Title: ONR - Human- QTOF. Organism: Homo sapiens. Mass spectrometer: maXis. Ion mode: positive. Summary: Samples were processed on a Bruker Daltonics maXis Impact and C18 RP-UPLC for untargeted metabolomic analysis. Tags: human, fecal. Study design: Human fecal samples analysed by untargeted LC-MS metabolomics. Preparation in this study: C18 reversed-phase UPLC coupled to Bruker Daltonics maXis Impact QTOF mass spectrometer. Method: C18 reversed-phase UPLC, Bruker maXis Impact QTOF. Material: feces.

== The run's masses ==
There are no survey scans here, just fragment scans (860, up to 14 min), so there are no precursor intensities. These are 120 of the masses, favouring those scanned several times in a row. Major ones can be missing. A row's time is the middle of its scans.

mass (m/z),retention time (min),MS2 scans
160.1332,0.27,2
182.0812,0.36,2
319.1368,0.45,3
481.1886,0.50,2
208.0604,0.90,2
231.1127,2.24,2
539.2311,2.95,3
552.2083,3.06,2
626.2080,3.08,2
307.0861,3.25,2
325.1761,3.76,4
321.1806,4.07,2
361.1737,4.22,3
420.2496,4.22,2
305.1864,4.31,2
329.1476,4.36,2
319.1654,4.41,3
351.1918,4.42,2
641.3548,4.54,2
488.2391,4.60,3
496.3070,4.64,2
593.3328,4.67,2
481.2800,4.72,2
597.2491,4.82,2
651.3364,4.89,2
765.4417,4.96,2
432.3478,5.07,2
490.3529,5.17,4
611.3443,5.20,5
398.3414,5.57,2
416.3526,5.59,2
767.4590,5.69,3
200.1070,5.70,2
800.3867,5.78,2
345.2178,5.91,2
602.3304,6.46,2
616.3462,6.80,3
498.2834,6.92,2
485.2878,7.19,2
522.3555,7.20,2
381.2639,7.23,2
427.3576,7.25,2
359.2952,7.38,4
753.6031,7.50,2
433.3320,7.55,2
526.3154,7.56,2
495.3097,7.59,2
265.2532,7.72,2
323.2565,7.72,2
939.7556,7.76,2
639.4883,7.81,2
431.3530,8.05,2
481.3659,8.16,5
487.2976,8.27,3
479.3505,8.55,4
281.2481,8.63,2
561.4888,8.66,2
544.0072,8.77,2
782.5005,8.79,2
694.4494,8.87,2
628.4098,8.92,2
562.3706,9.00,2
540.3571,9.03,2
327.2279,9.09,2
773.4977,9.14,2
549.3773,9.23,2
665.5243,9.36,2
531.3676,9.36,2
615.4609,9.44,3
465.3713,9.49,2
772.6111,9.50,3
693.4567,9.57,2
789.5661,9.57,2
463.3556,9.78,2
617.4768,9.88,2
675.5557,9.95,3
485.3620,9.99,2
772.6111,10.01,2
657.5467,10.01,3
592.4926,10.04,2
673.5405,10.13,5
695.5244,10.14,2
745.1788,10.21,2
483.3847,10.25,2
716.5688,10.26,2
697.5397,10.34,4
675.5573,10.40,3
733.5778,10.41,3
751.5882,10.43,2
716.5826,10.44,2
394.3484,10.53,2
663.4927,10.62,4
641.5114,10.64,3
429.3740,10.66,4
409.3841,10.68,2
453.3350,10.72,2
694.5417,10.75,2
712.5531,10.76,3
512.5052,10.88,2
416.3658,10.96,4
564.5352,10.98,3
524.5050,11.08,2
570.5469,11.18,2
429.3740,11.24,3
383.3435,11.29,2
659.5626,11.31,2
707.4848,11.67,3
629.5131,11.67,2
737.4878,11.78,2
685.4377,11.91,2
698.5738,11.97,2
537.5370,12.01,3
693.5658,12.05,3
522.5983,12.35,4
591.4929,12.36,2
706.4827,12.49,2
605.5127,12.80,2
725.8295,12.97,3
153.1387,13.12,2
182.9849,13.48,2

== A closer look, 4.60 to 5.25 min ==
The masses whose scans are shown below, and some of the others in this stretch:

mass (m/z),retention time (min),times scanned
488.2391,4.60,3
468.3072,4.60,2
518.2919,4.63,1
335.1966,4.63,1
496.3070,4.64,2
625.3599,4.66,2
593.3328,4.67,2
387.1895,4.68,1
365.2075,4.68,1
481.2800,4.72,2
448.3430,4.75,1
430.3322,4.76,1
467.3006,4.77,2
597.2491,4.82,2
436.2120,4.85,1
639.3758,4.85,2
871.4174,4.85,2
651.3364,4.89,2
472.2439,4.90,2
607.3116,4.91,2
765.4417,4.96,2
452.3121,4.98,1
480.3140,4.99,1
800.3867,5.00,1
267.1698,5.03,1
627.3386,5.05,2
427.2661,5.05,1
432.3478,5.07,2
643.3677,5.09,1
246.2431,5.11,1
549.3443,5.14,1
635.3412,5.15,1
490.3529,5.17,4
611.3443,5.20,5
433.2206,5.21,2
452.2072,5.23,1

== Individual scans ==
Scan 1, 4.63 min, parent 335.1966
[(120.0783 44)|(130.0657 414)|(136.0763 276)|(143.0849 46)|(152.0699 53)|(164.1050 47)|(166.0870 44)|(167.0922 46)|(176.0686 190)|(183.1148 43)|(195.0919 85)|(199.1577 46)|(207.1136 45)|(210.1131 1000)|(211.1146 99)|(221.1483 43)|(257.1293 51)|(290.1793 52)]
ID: Tentative composition C18H27N2O4+.
Peaks: 130.0657: C9H8N+; 136.0763: C8H10NO+; 143.0849: C11H11+; 152.0699: C8H10NO2+; 166.0870: C9H12NO2+; 207.1136: C11H15N2O2+; 210.1131: C11H16NO3+; 257.1293: C15H17N2O2+

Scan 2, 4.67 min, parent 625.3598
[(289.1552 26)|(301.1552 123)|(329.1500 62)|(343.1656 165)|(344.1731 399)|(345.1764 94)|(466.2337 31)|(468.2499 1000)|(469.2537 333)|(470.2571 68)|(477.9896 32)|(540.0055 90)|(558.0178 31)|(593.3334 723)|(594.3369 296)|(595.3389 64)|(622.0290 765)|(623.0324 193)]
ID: C34H49N4O7+; most likely C34H48N4O7 as [M+H]+. No structure assigned. Likely class: Tetrapyrroles and derivatives.
Peaks: 301.1552: C17H21N2O3+; 329.1500: C18H21N2O4+; 343.1656: C19H23N2O4+; 344.1731: C19H24N2O4+•; 468.2499: C26H34N3O5+; 593.3334: C33H45N4O6+ (CH4O lost)

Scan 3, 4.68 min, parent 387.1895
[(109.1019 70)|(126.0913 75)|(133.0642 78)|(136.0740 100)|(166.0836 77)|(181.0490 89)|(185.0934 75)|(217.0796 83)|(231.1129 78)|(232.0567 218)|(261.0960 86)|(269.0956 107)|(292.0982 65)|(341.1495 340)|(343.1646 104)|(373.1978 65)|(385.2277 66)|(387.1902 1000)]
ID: Tentative composition C19H28N2NaO5+. This ion alone may not settle the call.

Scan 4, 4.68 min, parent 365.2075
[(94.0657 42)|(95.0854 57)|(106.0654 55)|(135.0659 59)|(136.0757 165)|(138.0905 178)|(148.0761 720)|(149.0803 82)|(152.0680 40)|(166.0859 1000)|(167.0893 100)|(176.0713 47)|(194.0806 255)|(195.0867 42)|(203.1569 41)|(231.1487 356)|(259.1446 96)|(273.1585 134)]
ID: Tentative composition C19H29N2O5+.
Peaks: 94.0657: C6H8N+; 95.0854: C7H11+; 106.0654: C7H8N+; 135.0659: C5H11O4+; 136.0757: C8H10NO+; 138.0905: C8H12NO+; 148.0761: C9H10NO+; 166.0859: C9H12NO2+; 176.0713: C10H10NO2+; 194.0806: C10H12NO3+; 231.1487: C14H19N2O+; 259.1446: C15H19N2O2+

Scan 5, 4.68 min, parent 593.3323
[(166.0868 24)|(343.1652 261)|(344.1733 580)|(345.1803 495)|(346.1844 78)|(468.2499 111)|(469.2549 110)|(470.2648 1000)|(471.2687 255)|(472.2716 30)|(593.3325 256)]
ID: C33H45N4O6+; most likely C33H44N4O6 as [M+H]+. No structure assigned. Likely class: Tetrapyrroles and derivatives.
Candidates for C33H44N4O6 [M+H]+, with the chance of each: Urobilinogen, CCC1=C(C)C(Cc2[nH]c(Cc3[nH]c(CC4NC(=O)C(C)=C4CC)c(C)c3CCC(=O)O)c(CCC(=O)O)c2C)NC1=O (0.49); CCC1=C(C)C(Cc2[nH]c(Cc3[nH]c(CC4NC(=O)C(CC)=C4C)c(C)c3CCC(=O)O)c(CCC(=O)O)c2C)NC1=O (0.03); CCC=C(C)C(Cc1[nH]c(C=C2N=C(CC3NC(=O)C(C)=C3CC)C(C)=C2CCC(=O)O)c(CCC(=O)O)c1C)NC=O (0.03); something else (0.45)
Peaks: 343.1652: C19H23N2O4+; 344.1733: C19H24N2O4+•; 345.1803: C19H25N2O4+; 468.2499: C26H34N3O5+; 470.2648: C26H36N3O5+; 593.3325: precursor

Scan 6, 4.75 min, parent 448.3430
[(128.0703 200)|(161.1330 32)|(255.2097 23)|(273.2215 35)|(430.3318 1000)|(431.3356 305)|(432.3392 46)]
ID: The ion is C27H46NO4+. Likely class: Steroids and steroid derivatives.
Peaks: 128.0703: C6H10NO2+; 430.3318: C27H44NO3+ (H2O lost)

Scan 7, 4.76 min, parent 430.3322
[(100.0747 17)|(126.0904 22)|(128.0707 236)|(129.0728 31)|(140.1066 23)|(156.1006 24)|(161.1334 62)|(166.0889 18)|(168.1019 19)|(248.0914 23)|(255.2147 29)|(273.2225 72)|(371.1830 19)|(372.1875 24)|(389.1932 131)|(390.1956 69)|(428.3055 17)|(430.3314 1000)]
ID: The ion is C27H44NO3+.
Peaks: 128.0707: C6H10NO2+; 140.1066: C8H14NO+; 161.1334: C12H17+; 168.1019: C9H14NO2+; 273.2225: C19H29O+; 430.3314: precursor

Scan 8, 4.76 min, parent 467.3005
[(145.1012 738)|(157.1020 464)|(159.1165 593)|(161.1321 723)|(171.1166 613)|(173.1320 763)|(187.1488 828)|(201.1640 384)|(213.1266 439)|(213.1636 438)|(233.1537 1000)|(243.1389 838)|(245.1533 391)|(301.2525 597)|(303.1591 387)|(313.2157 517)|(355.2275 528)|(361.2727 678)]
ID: Tentative composition C26H43O7+.
Peaks: 145.1012: C11H13+; 157.1020: C12H13+; 159.1165: C12H15+; 161.1321: C12H17+; 171.1166: C13H15+; 173.1320: C13H17+; 187.1488: C14H19+; 201.1640: C15H21+; 213.1636: C16H21+; 233.1537: C15H21O2+; 243.1389: C16H19O2+; 245.1533: C16H21O2+; 301.2525: C21H33O+; 355.2275: C23H31O3+; 361.2727: C23H37O3+

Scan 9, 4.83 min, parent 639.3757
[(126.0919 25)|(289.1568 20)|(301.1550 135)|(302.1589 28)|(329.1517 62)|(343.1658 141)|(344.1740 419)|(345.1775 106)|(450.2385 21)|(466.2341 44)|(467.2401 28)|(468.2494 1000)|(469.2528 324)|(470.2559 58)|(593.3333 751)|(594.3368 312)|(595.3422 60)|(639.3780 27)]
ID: C35H51N4O7+; most likely C35H50N4O7 as [M+H]+. No structure assigned. Likely class: Tetrapyrroles and derivatives.
Peaks: 301.1550: C17H21N2O3+; 343.1658: C19H23N2O4+; 344.1740: C19H24N2O4+•; 466.2341: C26H32N3O5+; 468.2494: C26H34N3O5+; 593.3333: C33H45N4O6+ (C2H6O lost); 639.3780: precursor

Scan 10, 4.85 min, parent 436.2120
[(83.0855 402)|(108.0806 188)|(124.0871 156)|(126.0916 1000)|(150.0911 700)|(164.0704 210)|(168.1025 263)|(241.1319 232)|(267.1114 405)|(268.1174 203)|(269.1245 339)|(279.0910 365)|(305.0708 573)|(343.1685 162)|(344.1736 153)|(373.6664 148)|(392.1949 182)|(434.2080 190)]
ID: Low-mass fragments fit 168.1025 C9H14NO2+, 126.0916 C7H12NO+, 124.0871 C6H10N3+, 108.0806 C7H10N+, 83.0855 C6H11+. Formula candidates: C18H34N3O7S+ 0.10.

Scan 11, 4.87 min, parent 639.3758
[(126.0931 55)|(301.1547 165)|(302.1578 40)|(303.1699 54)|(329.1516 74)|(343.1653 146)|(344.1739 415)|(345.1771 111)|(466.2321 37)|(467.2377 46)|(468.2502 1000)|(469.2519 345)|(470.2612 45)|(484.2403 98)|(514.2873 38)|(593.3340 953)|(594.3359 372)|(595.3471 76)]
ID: C35H51N4O7+; most likely C35H50N4O7 as [M+H]+. No structure assigned. Likely class: Tetrapyrroles and derivatives.
Peaks: 301.1547: C17H21N2O3+; 303.1699: C17H23N2O3+; 329.1516: C18H21N2O4+; 343.1653: C19H23N2O4+; 344.1739: C19H24N2O4+•; 468.2502: C26H34N3O5+; 593.3340: C33H45N4O6+ (C2H6O lost); 595.3471: C33H47N4O6+ (C2H4O lost)

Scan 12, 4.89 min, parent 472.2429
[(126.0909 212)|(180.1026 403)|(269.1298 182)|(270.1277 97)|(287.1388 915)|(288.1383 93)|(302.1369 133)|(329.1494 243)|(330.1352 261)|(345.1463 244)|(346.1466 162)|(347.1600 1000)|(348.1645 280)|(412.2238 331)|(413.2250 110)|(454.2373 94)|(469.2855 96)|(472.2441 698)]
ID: C25H34N3O6+; most likely C25H33N3O6 as [M+H]+. No structure assigned. Likely class: Tetrapyrroles and derivatives.
Peaks: 126.0909: C7H12NO+; 180.1026: C10H14NO2+; 269.1298: C16H17N2O2+; 287.1388: C16H19N2O3+; 329.1494: C18H21N2O4+; 330.1352: C18H20NO5+; 345.1463: C18H21N2O5+; 347.1600: C18H23N2O5+; 412.2238: C23H30N3O4+ (C2H4O2 lost); 472.2441: precursor

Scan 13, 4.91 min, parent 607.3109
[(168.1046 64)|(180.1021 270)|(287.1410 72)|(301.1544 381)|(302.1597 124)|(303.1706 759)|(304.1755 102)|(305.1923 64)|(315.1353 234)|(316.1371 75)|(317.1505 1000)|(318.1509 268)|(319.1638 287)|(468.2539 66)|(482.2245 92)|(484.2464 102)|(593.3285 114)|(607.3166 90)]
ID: C33H43N4O7+; most likely C33H42N4O7 as [M+H]+. No structure assigned. Likely class: Tetrapyrroles and derivatives.
Candidates for C33H42N4O7 [M+H]+, with the chance of each: C=CC1=C(C)C(Cc2[nH]c(Cc3[nH]c(C=C4NC(=O)C(C)C4CC)c(C)c3CCC(=O)O)c(CC(O)C(=O)O)c2C)NC1=O (0.08); C=CC1=C(C)C(Cc2[nH]c(Cc3[nH]c(C=C4NC(=O)C(C)C4CCO)c(C)c3CCC(=O)O)c(CCC(=O)O)c2C)NC1=O (0.04); C=CC1=C(C)C(Cc2[nH]c(Cc3[nH]c(C=C4NC(=O)C(C)C4C(C)O)c(C)c3CCC(=O)O)c(CCC(=O)O)c2C)NC1=O (0.04); CC=C1C(=O)NC(Cc2[nH]c(Cc3[nH]c(C=C4NC(=O)C(C)C4CC)c(C)c3CCC(=O)O)c(CCC(=O)O)c2C)C1=CO (0.03); something else (0.81)
Peaks: 180.1021: C10H14NO2+; 301.1544: C17H21N2O3+; 303.1706: C17H23N2O3+; 315.1353: C17H19N2O4+; 317.1505: C17H21N2O4+; 468.2539: C31H34NO3+; 607.3166: precursor

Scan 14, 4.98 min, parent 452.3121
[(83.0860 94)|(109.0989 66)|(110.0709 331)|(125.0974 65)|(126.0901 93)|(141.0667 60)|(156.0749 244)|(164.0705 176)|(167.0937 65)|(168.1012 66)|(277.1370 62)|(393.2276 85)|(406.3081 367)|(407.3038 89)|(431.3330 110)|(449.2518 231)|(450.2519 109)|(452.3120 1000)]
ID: Low-mass fragments fit 110.0709 C5H8N3+, 83.0860 C6H11+. Possible markers: 110.0709 (histidine immonium).

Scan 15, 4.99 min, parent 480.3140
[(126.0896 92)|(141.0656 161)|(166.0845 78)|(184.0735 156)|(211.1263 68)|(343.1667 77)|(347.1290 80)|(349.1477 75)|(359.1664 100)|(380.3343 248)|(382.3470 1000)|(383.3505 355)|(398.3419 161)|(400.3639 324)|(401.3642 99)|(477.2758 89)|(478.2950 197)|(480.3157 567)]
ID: C27H46NO4S+; most likely C27H45NO4S as [M+H]+. No structure assigned. Likely class: Steroids and steroid derivatives. This scan alone may not settle the call.
Peaks: 380.3343: C24H46NS+ (C3O4 lost); 382.3470: C27H44N+ (H2O4S lost); 398.3419: C27H44NO+ (H2O3S lost); 480.3157: precursor

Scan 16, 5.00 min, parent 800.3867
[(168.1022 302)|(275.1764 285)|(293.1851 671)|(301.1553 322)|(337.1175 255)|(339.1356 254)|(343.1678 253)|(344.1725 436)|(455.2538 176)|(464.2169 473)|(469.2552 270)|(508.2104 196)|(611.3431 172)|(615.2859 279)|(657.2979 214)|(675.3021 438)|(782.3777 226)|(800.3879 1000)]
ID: Mass differences fit H2O to 782.3777.

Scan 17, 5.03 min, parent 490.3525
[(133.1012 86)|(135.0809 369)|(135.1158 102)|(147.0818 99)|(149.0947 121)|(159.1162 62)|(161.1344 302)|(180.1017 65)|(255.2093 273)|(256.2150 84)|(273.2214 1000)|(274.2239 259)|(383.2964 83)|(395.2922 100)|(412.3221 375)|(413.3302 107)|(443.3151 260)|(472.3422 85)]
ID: C29H48NO5+; most likely C29H47NO5 as [M+H]+. No structure assigned. Likely class: Steroids and steroid derivatives.
Candidates for C29H47NO5 [M+H]+, with the chance of each: CC(=O)OC1CC(CO)CNC12OC1CC3C4CCC5CC(O)CCC5(C)C4CCC3(C)C1C2C (in silico) (0.10); something else (0.90)
Peaks: 133.1012: C10H13+; 135.0809: C9H11O+; 159.1162: C12H15+; 180.1017: C10H14NO2+; 273.2214: C19H29O+; 383.2964: C26H39O2+; 412.3221: C27H42NO2+ (C2H6O3 lost); 413.3302: C27H43NO2+•; 443.3151: C28H43O4+ (CH5NO lost); 472.3422: C29H46NO4+ (H2O lost)

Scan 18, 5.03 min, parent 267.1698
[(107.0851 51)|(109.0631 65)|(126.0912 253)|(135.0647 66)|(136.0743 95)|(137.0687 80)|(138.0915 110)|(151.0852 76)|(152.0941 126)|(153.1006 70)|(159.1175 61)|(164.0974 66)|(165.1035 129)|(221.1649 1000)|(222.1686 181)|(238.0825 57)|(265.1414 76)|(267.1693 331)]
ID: Mass differences fit CH2O2 to 221.1649. Formula candidates: C14H23N2O3+ 0.74. If right, neutral C14H22N2O3, [M+H]+. If C14H23N2O3+: assigned product ions: 221.1649 C13H21N2O+, 159.1175 C12H15+, 138.0915 C8H12NO+, 126.0912 C7H12NO+, 107.0851 C8H11+.

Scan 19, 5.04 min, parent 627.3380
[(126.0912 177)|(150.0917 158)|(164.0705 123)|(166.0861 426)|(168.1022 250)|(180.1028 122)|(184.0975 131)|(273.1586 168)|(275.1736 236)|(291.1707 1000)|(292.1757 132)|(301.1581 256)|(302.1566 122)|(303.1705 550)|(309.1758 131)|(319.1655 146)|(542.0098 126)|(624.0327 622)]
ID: C33H47N4O8+; most likely C33H46N4O8 as [M+H]+. No structure assigned. Likely class: Tetrapyrroles and derivatives. This scan alone may not settle the call.
Peaks: 126.0912: C7H12NO+; 150.0917: C9H12NO+; 164.0705: C9H10NO2+; 166.0861: C9H12NO2+; 168.1022: C9H14NO2+; 180.1028: C10H14NO2+; 184.0975: C9H14NO3+; 291.1707: C16H23N2O3+; 301.1581: C22H21O+; 302.1566: C9H24N3O8+; 303.1705: C17H23N2O3+; 309.1758: C11H25N4O6+; 319.1655: C17H23N2O4+

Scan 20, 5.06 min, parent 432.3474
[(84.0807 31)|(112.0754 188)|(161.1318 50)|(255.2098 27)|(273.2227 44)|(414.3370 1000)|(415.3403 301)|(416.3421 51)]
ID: [M+H]+ of C27H45NO3; a weak lead is CC1CNC2C(C)C3C(CC4C5CCC6CC(O)CCC6(C)C5CCC43C)OC2(O)C1 or something close to it. Likely class: Steroids and steroid derivatives.
Candidates for C27H45NO3 [M+H]+, with the chance of each: CC1CNC2C(C)C3C(CC4C5CCC6CC(O)CCC6(C)C5CCC43C)OC2(O)C1 (0.35); CC1CNC2(CC1O)OC1CC3C4CCC5CC(O)CCC5(C)C4CCC3(C)C1C2C (0.06); Peimine, CC1CCC2N(C1)CC1C3CC4C(CC(O)C5CC(O)CCC54C)C3CCC1C2(C)O (0.03); something else (0.56)
Peaks: 112.0754: C6H10NO+; 161.1318: C12H17+; 273.2227: C19H29O+; 414.3370: C27H44NO2+ (H2O lost)

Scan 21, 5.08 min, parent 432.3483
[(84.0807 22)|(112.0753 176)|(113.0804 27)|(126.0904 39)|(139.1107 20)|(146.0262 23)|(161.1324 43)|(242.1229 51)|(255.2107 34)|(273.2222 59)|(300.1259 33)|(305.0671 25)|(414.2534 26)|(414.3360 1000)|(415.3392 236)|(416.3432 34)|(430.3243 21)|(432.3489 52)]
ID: [M+H]+ of C27H45NO3; a weak lead is CC1CNC2C(C)C3C(CC4C5CCC6CC(O)CCC6(C)C5CCC43C)OC2(O)C1 or something close to it. Likely class: Steroids and steroid derivatives.
Candidates for C27H45NO3 [M+H]+, with the chance of each: CC1CNC2C(C)C3C(CC4C5CCC6CC(O)CCC6(C)C5CCC43C)OC2(O)C1 (0.35); CC1CNC2(CC1O)OC1CC3C4CCC5CC(O)CCC5(C)C4CCC3(C)C1C2C (0.06); Peimine, CC1CCC2N(C1)CC1C3CC4C(CC(O)C5CC(O)CCC54C)C3CCC1C2(C)O (0.03); something else (0.56)
Peaks: 112.0753: C6H10NO+; 161.1324: C12H17+; 273.2222: C19H29O+; 414.3360: C27H44NO2+ (H2O lost); 432.3489: precursor

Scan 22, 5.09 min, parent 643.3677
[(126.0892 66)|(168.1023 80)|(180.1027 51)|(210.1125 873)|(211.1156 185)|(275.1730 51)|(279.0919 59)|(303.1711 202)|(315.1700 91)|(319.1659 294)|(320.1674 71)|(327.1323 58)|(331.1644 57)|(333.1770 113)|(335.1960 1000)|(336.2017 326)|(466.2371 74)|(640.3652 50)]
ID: No annotation.

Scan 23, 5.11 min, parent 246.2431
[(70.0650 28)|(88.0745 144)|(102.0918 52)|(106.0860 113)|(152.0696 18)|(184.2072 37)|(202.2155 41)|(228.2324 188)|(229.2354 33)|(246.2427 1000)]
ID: The ion is C14H32NO2+. Likely class: Fatty Acyls.
Peaks: 228.2324: C14H30NO+ (H2O lost); 246.2427: precursor

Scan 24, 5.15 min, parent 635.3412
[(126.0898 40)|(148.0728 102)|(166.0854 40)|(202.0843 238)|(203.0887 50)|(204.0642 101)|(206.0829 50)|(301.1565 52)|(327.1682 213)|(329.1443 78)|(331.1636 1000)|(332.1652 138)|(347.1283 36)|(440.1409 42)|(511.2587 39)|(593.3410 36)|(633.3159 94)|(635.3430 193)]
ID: Tentative composition C33H48N4NaO7+. This ion alone may not settle the call.
Peaks: 202.0843: C10H13NNaO2+; 331.1636: C16H24N2NaO4+; 635.3430: precursor

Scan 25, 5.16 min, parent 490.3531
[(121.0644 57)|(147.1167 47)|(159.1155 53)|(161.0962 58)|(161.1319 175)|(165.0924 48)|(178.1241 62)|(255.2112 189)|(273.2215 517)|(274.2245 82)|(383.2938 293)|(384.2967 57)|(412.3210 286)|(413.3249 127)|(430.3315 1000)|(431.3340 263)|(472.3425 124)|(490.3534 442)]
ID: The ion is C29H48NO5+. Likely class: Steroids and steroid derivatives.
Peaks: 121.0644: C8H9O+; 147.1167: C11H15+; 161.0962: C11H13O+; 161.1319: C12H17+; 255.2112: C19H27+; 273.2215: C19H29O+; 383.2938: C26H39O2+; 412.3210: C27H42NO2+ (C2H6O3 lost); 430.3315: C27H44NO3+ (C2H4O2 lost); 472.3425: C29H46NO4+ (H2O lost); 490.3534: precursor

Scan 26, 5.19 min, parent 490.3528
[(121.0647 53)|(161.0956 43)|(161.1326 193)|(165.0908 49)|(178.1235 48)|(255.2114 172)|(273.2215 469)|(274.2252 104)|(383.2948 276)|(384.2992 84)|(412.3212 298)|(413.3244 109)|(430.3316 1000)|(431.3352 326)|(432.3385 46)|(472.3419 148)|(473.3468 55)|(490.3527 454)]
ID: C29H48NO5+; most likely C29H47NO5 as [M+H]+. No structure assigned. Likely class: Steroids and steroid derivatives.
Candidates for C29H47NO5 [M+H]+, with the chance of each: CC(=O)OC1CC(CO)CNC12OC1CC3C4CCC5CC(O)CCC5(C)C4CCC3(C)C1C2C (in silico) (0.15); CC(=O)OC1CCC2(C)C(CCC3C2CCC2(C)C3CC3OC4(NCC(CO)CC4O)C(C)C32)C1 (in silico) (0.03); something else (0.82)
Peaks: 121.0647: C8H9O+; 161.0956: C11H13O+; 161.1326: C12H17+; 165.0908: C10H13O2+; 178.1235: C11H16NO+; 255.2114: C19H27+; 273.2215: C19H29O+; 383.2948: C26H39O2+; 412.3212: C27H42NO2+ (C2H6O3 lost); 430.3316: C27H44NO3+ (C2H4O2 lost); 472.3419: C29H46NO4+ (H2O lost); 490.3527: precursor

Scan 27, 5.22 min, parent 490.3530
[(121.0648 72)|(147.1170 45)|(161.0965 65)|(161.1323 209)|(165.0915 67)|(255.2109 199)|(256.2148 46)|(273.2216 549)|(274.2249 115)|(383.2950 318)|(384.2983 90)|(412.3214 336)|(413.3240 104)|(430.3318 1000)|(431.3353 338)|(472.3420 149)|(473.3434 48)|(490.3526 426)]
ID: C29H48NO5+; most likely C29H47NO5 as [M+H]+. No structure assigned. Likely class: Steroids and steroid derivatives.
Candidates for C29H47NO5 [M+H]+, with the chance of each: CC(=O)OC1CC(CO)CNC12OC1CC3C4CCC5CC(O)CCC5(C)C4CCC3(C)C1C2C (in silico) (0.15); CC(=O)OC1CCC2(C)C(CCC3C2CCC2(C)C3CC3OC4(NCC(CO)CC4O)C(C)C32)C1 (in silico) (0.03); something else (0.82)
Peaks: 121.0648: C8H9O+; 147.1170: C11H15+; 161.0965: C11H13O+; 161.1323: C12H17+; 165.0915: C10H13O2+; 255.2109: C19H27+; 273.2216: C19H29O+; 383.2950: C26H39O2+; 412.3214: C27H42NO2+ (C2H6O3 lost); 430.3318: C27H44NO3+ (C2H4O2 lost); 472.3420: C29H46NO4+ (H2O lost); 490.3526: precursor

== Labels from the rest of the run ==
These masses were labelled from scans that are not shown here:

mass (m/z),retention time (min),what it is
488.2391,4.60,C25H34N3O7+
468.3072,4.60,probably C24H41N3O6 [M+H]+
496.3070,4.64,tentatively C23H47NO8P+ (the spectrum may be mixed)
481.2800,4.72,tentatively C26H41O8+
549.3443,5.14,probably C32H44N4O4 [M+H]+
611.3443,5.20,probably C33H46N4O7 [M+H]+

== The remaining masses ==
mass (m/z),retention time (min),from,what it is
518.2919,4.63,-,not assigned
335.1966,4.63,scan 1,tentatively C18H27N2O4+
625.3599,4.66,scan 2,probably C34H48N4O7 [M+H]+
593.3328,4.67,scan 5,probably C33H44N4O6 [M+H]+
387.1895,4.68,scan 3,tentatively C19H28N2NaO5+
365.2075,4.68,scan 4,tentatively C19H29N2O5+
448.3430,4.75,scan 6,C27H46NO4+
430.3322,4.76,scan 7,C27H44NO3+
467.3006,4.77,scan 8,tentatively C26H43O7+
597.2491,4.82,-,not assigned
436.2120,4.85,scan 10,not assigned
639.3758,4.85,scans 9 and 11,probably C35H50N4O7 [M+H]+
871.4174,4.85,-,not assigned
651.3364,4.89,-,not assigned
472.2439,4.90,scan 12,probably C25H33N3O6 [M+H]+
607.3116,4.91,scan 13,probably C33H42N4O7 [M+H]+
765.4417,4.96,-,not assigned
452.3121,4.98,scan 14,not assigned
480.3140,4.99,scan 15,probably C27H45NO4S [M+H]+
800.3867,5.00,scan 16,not assigned
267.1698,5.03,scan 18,not assigned
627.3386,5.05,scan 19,probably C33H46N4O8 [M+H]+
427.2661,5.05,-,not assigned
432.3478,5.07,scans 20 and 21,"tentatively CC1CNC2C(C)C3C(CC4C5CCC6CC(O)CCC6(C)C5CCC43C)OC2(O)C1 or an isomer, C27H45NO3 [M+H]+"
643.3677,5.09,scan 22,not assigned
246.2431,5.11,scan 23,C14H32NO2+
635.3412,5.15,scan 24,tentatively C33H48N4NaO7+
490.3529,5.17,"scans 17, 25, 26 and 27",probably C29H47NO5 [M+H]+
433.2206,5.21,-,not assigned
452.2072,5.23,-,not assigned